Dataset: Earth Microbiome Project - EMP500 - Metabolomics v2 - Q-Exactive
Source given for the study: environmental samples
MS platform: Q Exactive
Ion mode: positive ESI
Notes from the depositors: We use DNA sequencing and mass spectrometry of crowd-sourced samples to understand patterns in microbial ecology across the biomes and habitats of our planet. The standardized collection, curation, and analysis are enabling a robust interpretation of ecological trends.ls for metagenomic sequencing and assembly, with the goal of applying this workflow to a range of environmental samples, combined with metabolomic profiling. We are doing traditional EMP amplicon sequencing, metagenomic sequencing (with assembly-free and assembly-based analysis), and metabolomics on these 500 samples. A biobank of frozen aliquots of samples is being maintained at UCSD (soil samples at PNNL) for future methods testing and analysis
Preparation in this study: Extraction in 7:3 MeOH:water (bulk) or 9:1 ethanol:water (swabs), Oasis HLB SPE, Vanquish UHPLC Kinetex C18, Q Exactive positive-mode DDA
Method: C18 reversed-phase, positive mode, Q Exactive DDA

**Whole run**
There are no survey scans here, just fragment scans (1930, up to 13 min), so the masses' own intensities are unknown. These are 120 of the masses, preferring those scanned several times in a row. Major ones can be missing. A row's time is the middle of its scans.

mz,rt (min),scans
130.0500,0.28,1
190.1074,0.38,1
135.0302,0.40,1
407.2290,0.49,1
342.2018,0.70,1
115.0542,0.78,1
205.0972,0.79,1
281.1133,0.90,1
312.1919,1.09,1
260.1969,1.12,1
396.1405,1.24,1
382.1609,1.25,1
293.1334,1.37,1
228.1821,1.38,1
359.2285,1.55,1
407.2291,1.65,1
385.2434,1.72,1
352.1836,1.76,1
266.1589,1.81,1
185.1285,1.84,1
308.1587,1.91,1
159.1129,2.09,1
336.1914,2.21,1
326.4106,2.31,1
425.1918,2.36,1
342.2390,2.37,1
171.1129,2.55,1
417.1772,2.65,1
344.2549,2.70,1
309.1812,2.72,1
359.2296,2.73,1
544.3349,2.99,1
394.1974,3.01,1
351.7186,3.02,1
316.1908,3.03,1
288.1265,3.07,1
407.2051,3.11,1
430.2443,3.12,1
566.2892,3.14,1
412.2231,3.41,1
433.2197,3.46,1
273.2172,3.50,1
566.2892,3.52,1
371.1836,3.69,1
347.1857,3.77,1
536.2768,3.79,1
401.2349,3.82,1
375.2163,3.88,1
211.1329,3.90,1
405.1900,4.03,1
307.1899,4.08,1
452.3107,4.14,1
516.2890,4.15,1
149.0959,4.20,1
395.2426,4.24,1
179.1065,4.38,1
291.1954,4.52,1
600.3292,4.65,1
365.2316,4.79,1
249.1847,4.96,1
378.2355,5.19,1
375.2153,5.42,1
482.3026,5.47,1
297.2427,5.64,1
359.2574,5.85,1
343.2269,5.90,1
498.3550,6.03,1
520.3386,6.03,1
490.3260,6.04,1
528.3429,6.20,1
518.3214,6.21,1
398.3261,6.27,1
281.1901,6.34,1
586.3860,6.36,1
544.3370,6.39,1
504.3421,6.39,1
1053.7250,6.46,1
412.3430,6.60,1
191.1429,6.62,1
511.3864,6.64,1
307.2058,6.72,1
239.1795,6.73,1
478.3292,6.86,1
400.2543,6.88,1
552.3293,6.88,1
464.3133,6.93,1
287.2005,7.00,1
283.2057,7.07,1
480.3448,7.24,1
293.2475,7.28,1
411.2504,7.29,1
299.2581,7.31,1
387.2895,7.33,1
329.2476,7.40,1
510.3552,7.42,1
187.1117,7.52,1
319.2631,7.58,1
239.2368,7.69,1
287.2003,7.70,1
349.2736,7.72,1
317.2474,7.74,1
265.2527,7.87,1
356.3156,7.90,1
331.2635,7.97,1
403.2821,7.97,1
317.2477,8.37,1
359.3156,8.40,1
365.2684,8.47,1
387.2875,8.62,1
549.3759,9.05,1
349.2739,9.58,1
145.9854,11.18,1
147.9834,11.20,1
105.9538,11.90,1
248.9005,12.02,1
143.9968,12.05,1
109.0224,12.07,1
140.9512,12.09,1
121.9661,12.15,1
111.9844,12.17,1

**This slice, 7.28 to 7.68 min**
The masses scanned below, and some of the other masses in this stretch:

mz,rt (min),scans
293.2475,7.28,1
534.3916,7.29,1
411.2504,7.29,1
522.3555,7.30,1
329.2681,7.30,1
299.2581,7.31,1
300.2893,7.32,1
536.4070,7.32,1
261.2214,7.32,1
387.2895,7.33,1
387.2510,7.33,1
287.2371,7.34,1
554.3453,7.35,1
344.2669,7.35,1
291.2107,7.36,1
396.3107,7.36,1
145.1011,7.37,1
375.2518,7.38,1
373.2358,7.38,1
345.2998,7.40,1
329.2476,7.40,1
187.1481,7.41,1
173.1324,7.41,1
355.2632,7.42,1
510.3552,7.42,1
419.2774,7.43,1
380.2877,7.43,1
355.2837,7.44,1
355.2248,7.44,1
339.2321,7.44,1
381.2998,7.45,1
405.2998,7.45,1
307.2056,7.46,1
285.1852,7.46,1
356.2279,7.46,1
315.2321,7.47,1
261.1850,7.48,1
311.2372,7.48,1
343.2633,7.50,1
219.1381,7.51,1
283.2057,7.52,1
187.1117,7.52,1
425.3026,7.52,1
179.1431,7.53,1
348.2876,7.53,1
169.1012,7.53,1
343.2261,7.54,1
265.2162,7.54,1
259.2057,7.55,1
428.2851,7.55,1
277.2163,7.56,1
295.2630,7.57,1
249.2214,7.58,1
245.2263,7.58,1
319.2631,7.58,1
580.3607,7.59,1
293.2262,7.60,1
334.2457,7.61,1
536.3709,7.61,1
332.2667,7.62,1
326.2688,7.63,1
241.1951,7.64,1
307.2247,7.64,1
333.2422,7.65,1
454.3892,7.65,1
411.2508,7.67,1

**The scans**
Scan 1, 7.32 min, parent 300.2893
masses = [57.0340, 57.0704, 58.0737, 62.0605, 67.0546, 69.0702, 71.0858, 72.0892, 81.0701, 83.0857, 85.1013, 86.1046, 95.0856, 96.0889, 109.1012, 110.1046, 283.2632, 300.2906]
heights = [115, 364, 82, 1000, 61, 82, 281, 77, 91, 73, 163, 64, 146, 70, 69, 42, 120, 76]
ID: Level 3: NAE 16:0 | C18H37NO2 | [M+H]+.
Peak formulas, by exact mass: 57.0340: C3H5O+; 57.0704: C4H9+; 62.0605: C2H8NO+; 67.0546: C5H7+; 69.0702: C5H9+; 71.0858: C5H11+; 81.0701: C6H9+; 83.0857: C6H11+; 85.1013: C6H13+; 95.0856: C7H11+; 109.1012: C8H13+; 283.2632: C18H35O2+ (loss of NH3); 300.2906: C18H38NO2+ precursor

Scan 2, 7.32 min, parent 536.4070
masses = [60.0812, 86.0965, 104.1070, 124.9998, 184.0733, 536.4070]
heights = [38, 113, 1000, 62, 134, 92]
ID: Likely the lipid LPC O-20:1 (C28H58NO6P, [M+H]+).
Peak formulas, by exact mass: 86.0965: C5H12N+; 104.1070: C5H14NO+; 124.9998: C2H6O4P+; 184.0733: C5H15NO4P+; 536.4070: C28H59NO6P+ precursor

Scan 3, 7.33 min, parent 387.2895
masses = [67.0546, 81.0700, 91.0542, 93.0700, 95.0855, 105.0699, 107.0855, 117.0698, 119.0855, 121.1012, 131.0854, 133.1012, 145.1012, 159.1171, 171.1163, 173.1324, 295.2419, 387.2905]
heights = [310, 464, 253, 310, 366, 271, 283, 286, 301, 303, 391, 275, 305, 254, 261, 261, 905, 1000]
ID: A weak lead: MG 22:5, C25H40O4, [M+H-H2O]+.
Peak formulas, by exact mass: 67.0546: C5H7+; 81.0700: C6H9+; 91.0542: C7H7+; 93.0700: C7H9+; 95.0855: C7H11+; 105.0699: C8H9+; 107.0855: C8H11+; 117.0698: C9H9+; 119.0855: C9H11+; 121.1012: C9H13+; 131.0854: C10H11+; 133.1012: C10H13+; 145.1012: C11H13+; 159.1171: C12H15+; 171.1163: C13H15+; 173.1324: C13H17+; 295.2419: C22H31+ (loss of C3H8O3); 387.2905: C25H39O3+ precursor

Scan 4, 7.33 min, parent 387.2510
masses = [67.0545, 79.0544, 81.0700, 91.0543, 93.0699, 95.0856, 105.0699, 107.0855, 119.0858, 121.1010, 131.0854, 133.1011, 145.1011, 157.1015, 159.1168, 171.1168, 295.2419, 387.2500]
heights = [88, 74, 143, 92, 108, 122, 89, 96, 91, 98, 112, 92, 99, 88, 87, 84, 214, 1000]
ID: Fragments with one fitting formula: 171.1168 C13H15+, 159.1168 C12H15+, 157.1015 C12H13+, 145.1011 C11H13+, 133.1011 C10H13+, 131.0854 C10H11+, 121.1010 C9H13+, 119.0858 C9H11+, 107.0855 C8H11+, 105.0699 C8H9+, 95.0856 C7H11+, 93.0699 C7H9+, 91.0543 C7H7+, 81.0700 C6H9+, 79.0544 C6H7+, 67.0545 C5H7+. Candidate ion formulas, none certain: C22H36NaO4+, score 0.17. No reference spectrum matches.

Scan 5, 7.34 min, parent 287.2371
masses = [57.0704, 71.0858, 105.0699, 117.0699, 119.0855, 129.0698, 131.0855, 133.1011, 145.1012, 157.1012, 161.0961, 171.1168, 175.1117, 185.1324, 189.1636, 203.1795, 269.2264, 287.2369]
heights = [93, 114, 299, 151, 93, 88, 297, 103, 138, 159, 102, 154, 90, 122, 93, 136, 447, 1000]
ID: C20H31O+; most likely C20H32O2 as [M+H-H2O]+. No structure assigned.
Peak formulas, by exact mass: 57.0704: C4H9+; 71.0858: C5H11+; 105.0699: C8H9+; 117.0699: C9H9+; 119.0855: C9H11+; 129.0698: C10H9+; 131.0855: C10H11+; 133.1011: C10H13+; 145.1012: C11H13+; 157.1012: C12H13+; 161.0961: C11H13O+; 171.1168: C13H15+; 175.1117: C12H15O+; 185.1324: C14H17+; 189.1636: C14H21+ (loss of C6H10O); 203.1795: C15H23+ (loss of C5H8O); 269.2264: C20H29+ (loss of H2O); 287.2369: C20H31O+ precursor

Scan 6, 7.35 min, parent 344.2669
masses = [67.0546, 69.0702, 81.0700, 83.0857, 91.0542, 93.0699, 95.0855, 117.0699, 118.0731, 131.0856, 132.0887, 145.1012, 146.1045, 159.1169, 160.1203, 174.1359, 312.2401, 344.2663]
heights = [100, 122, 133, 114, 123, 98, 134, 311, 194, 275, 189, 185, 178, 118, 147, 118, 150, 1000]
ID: Ion formula probably C23H35O2+. What was isolated is the M+1 isotope of that ion.

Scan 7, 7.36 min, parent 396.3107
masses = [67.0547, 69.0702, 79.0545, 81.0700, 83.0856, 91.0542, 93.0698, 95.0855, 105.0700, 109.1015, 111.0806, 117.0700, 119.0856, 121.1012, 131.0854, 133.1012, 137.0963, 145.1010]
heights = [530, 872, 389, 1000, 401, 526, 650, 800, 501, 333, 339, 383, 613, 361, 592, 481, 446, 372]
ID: The ion is C23H42NO4+.
Peak formulas, by exact mass: 67.0547: C5H7+; 69.0702: C5H9+; 79.0545: C6H7+; 81.0700: C6H9+; 83.0856: C6H11+; 91.0542: C7H7+; 93.0698: C7H9+; 95.0855: C7H11+; 105.0700: C8H9+; 109.1015: C8H13+; 111.0806: C7H11O+; 117.0700: C9H9+; 119.0856: C9H11+; 121.1012: C9H13+; 131.0854: C10H11+; 133.1012: C10H13+; 137.0963: C9H13O+; 145.1010: C11H13+

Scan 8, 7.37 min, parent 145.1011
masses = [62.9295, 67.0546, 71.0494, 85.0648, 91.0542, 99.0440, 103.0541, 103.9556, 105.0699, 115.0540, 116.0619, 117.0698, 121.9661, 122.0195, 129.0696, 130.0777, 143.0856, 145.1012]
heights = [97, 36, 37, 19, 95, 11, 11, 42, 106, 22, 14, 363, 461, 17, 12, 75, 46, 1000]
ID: The ion is C11H13+.
Peak formulas, by exact mass: 67.0546: C5H7+ (loss of C6H6); 91.0542: C7H7+ (loss of C4H6); 105.0699: C8H9+ (loss of C3H4); 115.0540: C9H7+ (loss of C2H6); 117.0698: C9H9+ (loss of C2H4); 130.0777: C10H10+•; 145.1012: C11H13+ precursor

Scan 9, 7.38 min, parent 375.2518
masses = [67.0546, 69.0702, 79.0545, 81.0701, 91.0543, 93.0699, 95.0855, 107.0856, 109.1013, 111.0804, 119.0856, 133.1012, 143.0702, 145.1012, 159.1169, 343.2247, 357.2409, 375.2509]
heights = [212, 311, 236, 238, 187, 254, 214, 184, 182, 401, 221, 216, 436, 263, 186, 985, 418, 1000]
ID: Ion formula probably C23H35O4+.
Peak formulas, by exact mass: 67.0546: C5H7+; 69.0702: C5H9+; 79.0545: C6H7+; 81.0701: C6H9+; 91.0543: C7H7+; 93.0699: C7H9+; 95.0855: C7H11+; 107.0856: C8H11+; 109.1013: C8H13+; 111.0804: C7H11O+; 119.0856: C9H11+; 133.1012: C10H13+; 143.0702: C7H11O3+; 145.1012: C11H13+; 159.1169: C12H15+; 375.2509: C23H35O4+ precursor

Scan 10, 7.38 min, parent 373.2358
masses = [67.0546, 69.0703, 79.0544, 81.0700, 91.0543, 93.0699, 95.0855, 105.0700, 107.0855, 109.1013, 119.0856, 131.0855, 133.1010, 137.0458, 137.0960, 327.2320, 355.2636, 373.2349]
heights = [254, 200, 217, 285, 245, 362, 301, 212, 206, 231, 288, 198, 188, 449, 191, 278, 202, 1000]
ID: Fragments with one fitting formula: 137.0960 C9H13O+, 137.0458 C5H5N4O+, 133.1010 C10H13+, 131.0855 C10H11+, 119.0856 C9H11+, 109.1013 C8H13+, 107.0855 C8H11+, 105.0700 C8H9+, 95.0855 C7H11+, 93.0699 C7H9+, 91.0543 C7H7+, 81.0700 C6H9+, 79.0544 C6H7+, 69.0703 C5H9+, 67.0546 C5H7+. Formula: undetermined. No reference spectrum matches.

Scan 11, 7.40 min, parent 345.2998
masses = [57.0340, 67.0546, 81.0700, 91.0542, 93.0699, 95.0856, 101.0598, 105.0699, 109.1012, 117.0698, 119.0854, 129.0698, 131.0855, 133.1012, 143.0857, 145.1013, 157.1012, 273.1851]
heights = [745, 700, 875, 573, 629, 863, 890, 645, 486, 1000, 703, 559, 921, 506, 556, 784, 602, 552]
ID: C20H41O4+; most likely C20H40O4 as [M+H]+. No structure assigned. A better scan would help confirm this.
Peak formulas, by exact mass: 57.0340: C3H5O+; 67.0546: C5H7+; 81.0700: C6H9+; 91.0542: C7H7+; 93.0699: C7H9+; 95.0856: C7H11+; 101.0598: C5H9O2+; 105.0699: C8H9+; 109.1012: C8H13+; 117.0698: C9H9+; 119.0854: C9H11+; 131.0855: C10H11+; 133.1012: C10H13+; 145.1013: C11H13+

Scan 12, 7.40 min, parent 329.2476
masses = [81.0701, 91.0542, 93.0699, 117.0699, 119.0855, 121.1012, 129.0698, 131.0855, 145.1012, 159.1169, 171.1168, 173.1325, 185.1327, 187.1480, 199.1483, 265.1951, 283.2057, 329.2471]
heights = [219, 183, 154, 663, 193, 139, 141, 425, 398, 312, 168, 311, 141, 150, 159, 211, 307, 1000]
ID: Likely the lipid FA 22:5;O (C22H34O3, [M+H-H2O]+).
Peak formulas, by exact mass: 81.0701: C6H9+; 91.0542: C7H7+; 93.0699: C7H9+; 117.0699: C9H9+; 119.0855: C9H11+; 121.1012: C9H13+; 129.0698: C10H9+; 131.0855: C10H11+; 145.1012: C11H13+; 159.1169: C12H15+; 171.1168: C13H15+; 173.1325: C13H17+; 185.1327: C14H17+; 187.1480: C14H19+; 199.1483: C15H19+; 265.1951: C20H25+; 283.2057: C20H27O+ (loss of C2H6O); 329.2471: C22H33O2+ precursor

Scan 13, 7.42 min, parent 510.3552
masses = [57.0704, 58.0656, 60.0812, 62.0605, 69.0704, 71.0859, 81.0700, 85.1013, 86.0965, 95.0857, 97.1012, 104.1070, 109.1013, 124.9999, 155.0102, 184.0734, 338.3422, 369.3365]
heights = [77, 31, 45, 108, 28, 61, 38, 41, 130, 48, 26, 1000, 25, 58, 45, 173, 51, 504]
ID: Ion formula probably C25H53NO7P+. Another ion of the same compound would help confirm this.
Peak formulas, by exact mass: 57.0704: C4H9+; 60.0812: C3H10N+; 62.0605: C2H8NO+; 71.0859: C5H11+; 85.1013: C6H13+; 86.0965: C5H12N+; 95.0857: C7H11+; 104.1070: C5H14NO+; 124.9999: C2H6O4P+; 155.0102: C3H8O5P+; 184.0734: C5H15NO4P+; 338.3422: C22H44NO+; 369.3365: C23H45O3+

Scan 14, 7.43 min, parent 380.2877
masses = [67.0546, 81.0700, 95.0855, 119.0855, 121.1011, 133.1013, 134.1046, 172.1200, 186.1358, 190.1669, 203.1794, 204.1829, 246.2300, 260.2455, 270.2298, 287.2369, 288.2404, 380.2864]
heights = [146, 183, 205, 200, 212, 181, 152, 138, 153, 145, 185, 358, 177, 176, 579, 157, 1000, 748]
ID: Ion formula probably C23H39O4+. What was isolated is the M+1 isotope of that ion.

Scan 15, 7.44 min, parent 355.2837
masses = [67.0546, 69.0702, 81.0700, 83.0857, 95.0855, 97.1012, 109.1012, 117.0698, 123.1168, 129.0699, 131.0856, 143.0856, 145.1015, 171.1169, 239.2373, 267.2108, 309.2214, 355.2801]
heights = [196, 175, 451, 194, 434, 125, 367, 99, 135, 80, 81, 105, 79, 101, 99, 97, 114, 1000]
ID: The ion is C21H39O4+.
Peak formulas, by exact mass: 67.0546: C5H7+; 69.0702: C5H9+; 81.0700: C6H9+; 83.0857: C6H11+; 95.0855: C7H11+; 97.1012: C7H13+; 109.1012: C8H13+; 117.0698: C9H9+; 123.1168: C9H15+; 129.0699: C10H9+; 131.0856: C10H11+; 143.0856: C11H11+; 145.1015: C11H13+; 171.1169: C13H15+; 239.2373: C16H31O+; 267.2108: C20H27+; 355.2801: C21H39O4+ precursor

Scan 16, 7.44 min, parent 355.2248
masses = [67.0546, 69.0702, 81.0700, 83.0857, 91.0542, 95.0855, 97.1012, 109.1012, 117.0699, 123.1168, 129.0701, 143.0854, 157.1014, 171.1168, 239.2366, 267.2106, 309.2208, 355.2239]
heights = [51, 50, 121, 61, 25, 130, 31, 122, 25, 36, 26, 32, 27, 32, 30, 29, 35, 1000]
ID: Ion formula probably C21H32NaO3+. A better scan would help confirm this.
Peak formulas, by exact mass: 67.0546: C5H7+; 69.0702: C5H9+; 81.0700: C6H9+; 83.0857: C6H11+; 91.0542: C7H7+; 95.0855: C7H11+; 97.1012: C7H13+; 109.1012: C8H13+; 117.0699: C9H9+; 123.1168: C9H15+; 129.0701: C10H9+; 143.0854: C11H11+; 157.1014: C12H13+; 171.1168: C13H15+; 267.2106: C20H27+; 355.2239: C21H32NaO3+ precursor

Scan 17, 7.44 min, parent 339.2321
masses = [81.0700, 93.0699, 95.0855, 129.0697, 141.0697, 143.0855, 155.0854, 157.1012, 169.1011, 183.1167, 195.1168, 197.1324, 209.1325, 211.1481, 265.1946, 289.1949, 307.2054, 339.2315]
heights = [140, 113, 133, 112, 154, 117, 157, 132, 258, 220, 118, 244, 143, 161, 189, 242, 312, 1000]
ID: The ion is C23H31O2+.
Peak formulas, by exact mass: 81.0700: C6H9+; 93.0699: C7H9+; 95.0855: C7H11+; 129.0697: C10H9+; 141.0697: C11H9+; 143.0855: C11H11+; 155.0854: C12H11+; 157.1012: C12H13+; 169.1011: C13H13+; 183.1167: C14H15+; 195.1168: C15H15+; 197.1324: C15H17+; 209.1325: C16H17+; 211.1481: C16H19+; 265.1946: C20H25+ (loss of C3H6O2); 289.1949: C22H25+; 307.2054: C22H27O+ (loss of CH4O); 339.2315: C23H31O2+ precursor

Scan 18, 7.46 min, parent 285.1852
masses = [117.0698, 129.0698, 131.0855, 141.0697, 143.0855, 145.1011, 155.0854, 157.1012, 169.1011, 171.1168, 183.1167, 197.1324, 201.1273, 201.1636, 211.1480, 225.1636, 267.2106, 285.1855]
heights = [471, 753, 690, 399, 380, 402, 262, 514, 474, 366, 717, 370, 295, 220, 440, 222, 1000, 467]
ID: The ion is C19H25O2+.
Peak formulas, by exact mass: 117.0698: C9H9+; 129.0698: C10H9+; 131.0855: C10H11+; 141.0697: C11H9+; 143.0855: C11H11+; 145.1011: C11H13+; 155.0854: C12H11+; 157.1012: C12H13+; 169.1011: C13H13+; 171.1168: C13H15+; 183.1167: C14H15+; 197.1324: C15H17+ (loss of C4H8O2); 201.1273: C14H17O+ (loss of C5H8O); 201.1636: C15H21+ (loss of C4H4O2); 211.1480: C16H19+ (loss of C3H6O2); 225.1636: C17H21+ (loss of C2H4O2); 285.1855: C19H25O2+ precursor

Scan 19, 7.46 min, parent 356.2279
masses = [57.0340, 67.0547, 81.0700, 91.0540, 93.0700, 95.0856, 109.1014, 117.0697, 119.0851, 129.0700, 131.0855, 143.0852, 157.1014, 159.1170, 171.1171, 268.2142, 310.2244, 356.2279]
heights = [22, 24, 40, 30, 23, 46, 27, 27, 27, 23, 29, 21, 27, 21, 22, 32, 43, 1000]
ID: Ion formula probably C21H32NaO3+. What was isolated is the M+1 isotope of that ion.

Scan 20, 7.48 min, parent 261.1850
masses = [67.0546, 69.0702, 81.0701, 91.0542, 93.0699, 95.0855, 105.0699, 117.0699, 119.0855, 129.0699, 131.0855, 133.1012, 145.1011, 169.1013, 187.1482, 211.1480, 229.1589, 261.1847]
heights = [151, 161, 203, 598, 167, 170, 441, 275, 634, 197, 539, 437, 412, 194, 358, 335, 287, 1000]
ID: The ion is C17H25O2+.
Peak formulas, by exact mass: 67.0546: C5H7+; 69.0702: C5H9+; 81.0701: C6H9+; 91.0542: C7H7+; 93.0699: C7H9+; 95.0855: C7H11+; 105.0699: C8H9+; 117.0699: C9H9+; 119.0855: C9H11+; 129.0699: C10H9+; 131.0855: C10H11+; 133.1012: C10H13+; 145.1011: C11H13+; 187.1482: C14H19+ (loss of C3H6O2); 211.1480: C16H19+; 229.1589: C16H21O+ (loss of CH4O); 261.1847: C17H25O2+ precursor

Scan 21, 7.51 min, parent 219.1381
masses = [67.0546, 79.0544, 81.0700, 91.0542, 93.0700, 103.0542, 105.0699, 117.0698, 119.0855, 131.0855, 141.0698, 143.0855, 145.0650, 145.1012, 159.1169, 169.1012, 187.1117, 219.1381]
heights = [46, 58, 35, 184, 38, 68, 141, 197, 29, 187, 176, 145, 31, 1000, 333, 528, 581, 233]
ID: The ion is C14H19O2+.
Peak formulas, by exact mass: 67.0546: C5H7+; 79.0544: C6H7+; 91.0542: C7H7+; 103.0542: C8H7+; 105.0699: C8H9+; 117.0698: C9H9+; 131.0855: C10H11+ (loss of C4H8O2); 141.0698: C11H9+; 143.0855: C11H11+ (loss of C3H8O2); 145.1012: C11H13+ (loss of C3H6O2); 159.1169: C12H15+ (loss of C2H4O2); 169.1012: C13H13+; 187.1117: C13H15O+ (loss of CH4O); 219.1381: C14H19O2+ precursor

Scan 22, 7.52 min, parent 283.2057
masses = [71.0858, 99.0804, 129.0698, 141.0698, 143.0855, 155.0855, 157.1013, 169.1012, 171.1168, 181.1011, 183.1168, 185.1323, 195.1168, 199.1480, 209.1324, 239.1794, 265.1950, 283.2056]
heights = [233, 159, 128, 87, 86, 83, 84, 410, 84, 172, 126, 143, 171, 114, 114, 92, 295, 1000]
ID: The ion is C20H27O+.
Peak formulas, by exact mass: 71.0858: C5H11+; 99.0804: C6H11O+; 129.0698: C10H9+; 141.0698: C11H9+; 143.0855: C11H11+; 155.0855: C12H11+; 157.1013: C12H13+; 169.1012: C13H13+; 171.1168: C13H15+; 181.1011: C14H13+; 183.1168: C14H15+; 185.1323: C14H17+ (loss of C6H10O); 195.1168: C15H15+ (loss of C5H12O); 199.1480: C15H19+ (loss of C5H8O); 209.1324: C16H17+ (loss of C4H10O); 239.1794: C18H23+ (loss of C2H4O); 265.1950: C20H25+ (loss of H2O); 283.2056: C20H27O+ precursor

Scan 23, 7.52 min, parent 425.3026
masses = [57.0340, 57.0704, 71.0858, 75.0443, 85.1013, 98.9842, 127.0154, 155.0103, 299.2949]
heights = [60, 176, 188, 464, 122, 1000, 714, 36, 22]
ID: C21H46O6P+; most likely C21H45O6P as [M+H]+. No structure assigned. Class: Glycerophospholipids.
Possible structures for C21H45O6P [M+H]+ (probability): CCCCCCCCCCCCCCCCOCC(O)COP(=O)(O)OCC (in silico): 0.16; other: 0.84
Peak formulas, by exact mass: 57.0340: C3H5O+; 57.0704: C4H9+; 71.0858: C5H11+; 75.0443: C3H7O2+; 85.1013: C6H13+; 98.9842: H4O4P+; 127.0154: C2H8O4P+

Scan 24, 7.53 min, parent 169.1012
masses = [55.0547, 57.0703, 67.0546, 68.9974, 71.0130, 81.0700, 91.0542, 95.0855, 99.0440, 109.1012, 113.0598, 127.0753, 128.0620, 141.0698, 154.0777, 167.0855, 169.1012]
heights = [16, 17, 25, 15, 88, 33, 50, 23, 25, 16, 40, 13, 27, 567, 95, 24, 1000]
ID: The ion is C13H13+.
Peak formulas, by exact mass: 67.0546: C5H7+; 81.0700: C6H9+ (loss of C7H4); 91.0542: C7H7+ (loss of C6H6); 141.0698: C11H9+ (loss of C2H4); 154.0777: C12H10+•; 169.1012: C13H13+ precursor

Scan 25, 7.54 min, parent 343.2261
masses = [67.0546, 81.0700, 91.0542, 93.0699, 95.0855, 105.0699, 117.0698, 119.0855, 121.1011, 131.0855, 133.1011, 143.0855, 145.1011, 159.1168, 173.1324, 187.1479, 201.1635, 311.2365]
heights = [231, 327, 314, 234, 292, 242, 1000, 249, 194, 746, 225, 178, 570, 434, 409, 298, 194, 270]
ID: The ion is C22H31O3+.
Peak formulas, by exact mass: 67.0546: C5H7+; 81.0700: C6H9+; 91.0542: C7H7+; 93.0699: C7H9+; 95.0855: C7H11+; 105.0699: C8H9+; 117.0698: C9H9+; 119.0855: C9H11+; 121.1011: C9H13+; 131.0855: C10H11+; 133.1011: C10H13+; 143.0855: C11H11+; 145.1011: C11H13+; 159.1168: C12H15+; 173.1324: C13H17+; 187.1479: C14H19+; 201.1635: C15H21+

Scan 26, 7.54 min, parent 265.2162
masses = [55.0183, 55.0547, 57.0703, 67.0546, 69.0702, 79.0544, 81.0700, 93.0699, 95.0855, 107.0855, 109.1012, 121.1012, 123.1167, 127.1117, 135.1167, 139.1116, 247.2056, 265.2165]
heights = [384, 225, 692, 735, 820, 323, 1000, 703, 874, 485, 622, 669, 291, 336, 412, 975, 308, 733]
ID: The ion is C17H29O2+.
Peak formulas, by exact mass: 55.0183: C3H3O+; 55.0547: C4H7+; 57.0703: C4H9+; 67.0546: C5H7+; 69.0702: C5H9+; 79.0544: C6H7+; 81.0700: C6H9+; 93.0699: C7H9+; 95.0855: C7H11+; 107.0855: C8H11+; 109.1012: C8H13+; 121.1012: C9H13+; 123.1167: C9H15+; 127.1117: C8H15O+; 135.1167: C10H15+; 139.1116: C9H15O+; 247.2056: C17H27O+ (loss of H2O); 265.2165: C17H29O2+ precursor

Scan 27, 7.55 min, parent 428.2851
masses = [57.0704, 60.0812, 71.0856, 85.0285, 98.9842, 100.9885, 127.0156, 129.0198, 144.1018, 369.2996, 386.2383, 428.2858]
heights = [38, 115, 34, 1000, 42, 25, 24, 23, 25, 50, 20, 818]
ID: Fragments with one fitting formula: 85.0285 C4H5O2+, 60.0812 C3H10N+. Candidate ion formulas, none certain: C19H42NO9+, score 0.36. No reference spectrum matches.

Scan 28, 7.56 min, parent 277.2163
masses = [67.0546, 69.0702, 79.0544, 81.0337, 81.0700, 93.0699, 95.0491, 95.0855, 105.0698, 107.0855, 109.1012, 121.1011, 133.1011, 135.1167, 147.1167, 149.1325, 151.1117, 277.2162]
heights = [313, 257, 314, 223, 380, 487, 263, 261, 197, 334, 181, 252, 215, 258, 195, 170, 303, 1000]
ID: The ion is C18H29O2+. Possibly formed in the source.
Peak formulas, by exact mass: 67.0546: C5H7+; 69.0702: C5H9+; 79.0544: C6H7+; 81.0337: C5H5O+; 81.0700: C6H9+; 93.0699: C7H9+; 95.0491: C6H7O+; 95.0855: C7H11+; 105.0698: C8H9+; 107.0855: C8H11+; 109.1012: C8H13+; 121.1011: C9H13+; 133.1011: C10H13+; 135.1167: C10H15+; 147.1167: C11H15+; 149.1325: C11H17+; 151.1117: C10H15O+; 277.2162: C18H29O2+ precursor

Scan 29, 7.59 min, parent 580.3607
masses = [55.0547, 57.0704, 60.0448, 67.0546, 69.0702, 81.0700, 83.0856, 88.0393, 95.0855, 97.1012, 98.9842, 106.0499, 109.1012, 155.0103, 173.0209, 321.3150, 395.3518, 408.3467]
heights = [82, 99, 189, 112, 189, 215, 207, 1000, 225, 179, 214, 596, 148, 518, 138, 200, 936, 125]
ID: A weak lead: LPS 22:1, C28H54NO9P, [M+H]+.
Peak formulas, by exact mass: 55.0547: C4H7+; 57.0704: C4H9+; 60.0448: C2H6NO+; 67.0546: C5H7+; 69.0702: C5H9+; 81.0700: C6H9+; 83.0856: C6H11+; 88.0393: C3H6NO2+; 95.0855: C7H11+; 97.1012: C7H13+; 98.9842: H4O4P+; 106.0499: C3H8NO3+; 109.1012: C8H13+; 155.0103: C3H8O5P+; 173.0209: C3H10O6P+; 321.3150: C22H41O+; 395.3518: C25H47O3+; 408.3467: C25H46NO3+

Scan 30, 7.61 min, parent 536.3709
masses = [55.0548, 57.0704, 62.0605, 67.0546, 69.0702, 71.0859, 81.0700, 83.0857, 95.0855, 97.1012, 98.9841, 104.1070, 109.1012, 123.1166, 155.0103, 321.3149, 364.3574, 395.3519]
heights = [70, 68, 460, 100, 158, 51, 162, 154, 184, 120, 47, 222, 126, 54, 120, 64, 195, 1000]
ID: lysophosphatidylethanolamine; LPE 22:1; C27H54NO7P; [M+H]+.
Peak formulas, by exact mass: 55.0548: C4H7+; 57.0704: C4H9+; 62.0605: C2H8NO+; 67.0546: C5H7+; 69.0702: C5H9+; 71.0859: C5H11+; 81.0700: C6H9+; 83.0857: C6H11+; 95.0855: C7H11+; 97.1012: C7H13+; 98.9841: H4O4P+; 109.1012: C8H13+; 123.1166: C9H15+; 155.0103: C3H8O5P+; 321.3149: C22H41O+; 364.3574: C24H46NO+; 395.3519: C25H47O3+

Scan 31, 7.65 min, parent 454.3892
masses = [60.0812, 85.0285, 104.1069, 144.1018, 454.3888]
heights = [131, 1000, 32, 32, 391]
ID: [M+H]+ of CAR 20:1, C27H51NO4 (rule-based lipid annotation). Double-bond position and branching are not determined.
Peak formulas, by exact mass: 60.0812: C3H10N+; 85.0285: C4H5O2+; 454.3888: C27H52NO4+ precursor

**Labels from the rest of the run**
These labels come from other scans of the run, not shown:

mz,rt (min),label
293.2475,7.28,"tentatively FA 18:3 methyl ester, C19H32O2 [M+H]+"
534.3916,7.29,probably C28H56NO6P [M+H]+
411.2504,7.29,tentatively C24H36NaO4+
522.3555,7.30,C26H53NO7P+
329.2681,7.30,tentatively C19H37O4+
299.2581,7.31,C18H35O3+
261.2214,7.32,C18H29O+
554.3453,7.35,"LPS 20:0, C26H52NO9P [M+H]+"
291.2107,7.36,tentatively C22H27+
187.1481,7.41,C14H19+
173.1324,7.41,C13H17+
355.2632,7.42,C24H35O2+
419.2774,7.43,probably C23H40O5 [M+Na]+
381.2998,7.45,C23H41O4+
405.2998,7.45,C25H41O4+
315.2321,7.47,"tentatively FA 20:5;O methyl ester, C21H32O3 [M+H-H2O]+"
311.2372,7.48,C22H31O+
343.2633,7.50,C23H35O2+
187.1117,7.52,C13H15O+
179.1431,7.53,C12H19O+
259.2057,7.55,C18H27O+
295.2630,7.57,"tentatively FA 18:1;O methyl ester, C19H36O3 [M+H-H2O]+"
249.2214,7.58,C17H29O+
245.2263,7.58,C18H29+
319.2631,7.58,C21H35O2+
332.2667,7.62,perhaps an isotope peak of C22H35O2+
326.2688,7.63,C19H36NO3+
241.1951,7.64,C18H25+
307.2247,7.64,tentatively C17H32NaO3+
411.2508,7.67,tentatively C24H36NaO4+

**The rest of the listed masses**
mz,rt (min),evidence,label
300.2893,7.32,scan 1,"NAE 16:0, C18H37NO2 [M+H]+"
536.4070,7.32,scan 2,"likely LPC O-20:1, C28H58NO6P [M+H]+"
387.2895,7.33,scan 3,"tentatively MG 22:5, C25H40O4 [M+H-H2O]+"
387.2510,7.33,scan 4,unlabelled
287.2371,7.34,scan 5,probably C20H32O2 [M+H-H2O]+
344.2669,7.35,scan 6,perhaps an isotope peak of C23H35O2+
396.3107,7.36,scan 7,C23H42NO4+
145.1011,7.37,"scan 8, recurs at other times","C11H13+ (perhaps background, or a peak's tail)"
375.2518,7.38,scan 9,tentatively C23H35O4+
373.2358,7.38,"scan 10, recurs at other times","unlabelled (perhaps background, or a peak's tail)"
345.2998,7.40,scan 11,probably C20H40O4 [M+H]+
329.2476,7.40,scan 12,"likely FA 22:5;O, C22H34O3 [M+H-H2O]+"
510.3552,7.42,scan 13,tentatively C25H53NO7P+
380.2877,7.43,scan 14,perhaps an isotope peak of C23H39O4+
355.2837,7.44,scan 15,C21H39O4+
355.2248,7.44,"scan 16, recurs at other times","tentatively C21H32NaO3+ (perhaps background, or a peak's tail)"
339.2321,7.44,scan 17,C23H31O2+
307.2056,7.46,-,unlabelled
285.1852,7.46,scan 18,C19H25O2+
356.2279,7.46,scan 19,perhaps an isotope peak of C21H32NaO3+
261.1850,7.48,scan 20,C17H25O2+
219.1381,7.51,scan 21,C14H19O2+
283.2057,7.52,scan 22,C20H27O+
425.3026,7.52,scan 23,probably C21H45O6P [M+H]+
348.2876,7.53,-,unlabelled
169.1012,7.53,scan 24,C13H13+
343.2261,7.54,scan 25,C22H31O3+
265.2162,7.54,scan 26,C17H29O2+
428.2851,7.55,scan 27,unlabelled
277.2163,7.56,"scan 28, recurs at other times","C18H29O2+ (perhaps background, or a peak's tail)"
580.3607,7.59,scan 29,"tentatively LPS 22:1, C28H54NO9P [M+H]+"
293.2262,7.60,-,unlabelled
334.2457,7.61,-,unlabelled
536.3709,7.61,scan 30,"LPE 22:1, C27H54NO7P [M+H]+"
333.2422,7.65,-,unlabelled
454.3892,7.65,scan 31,"CAR 20:1, C27H51NO4 [M+H]+"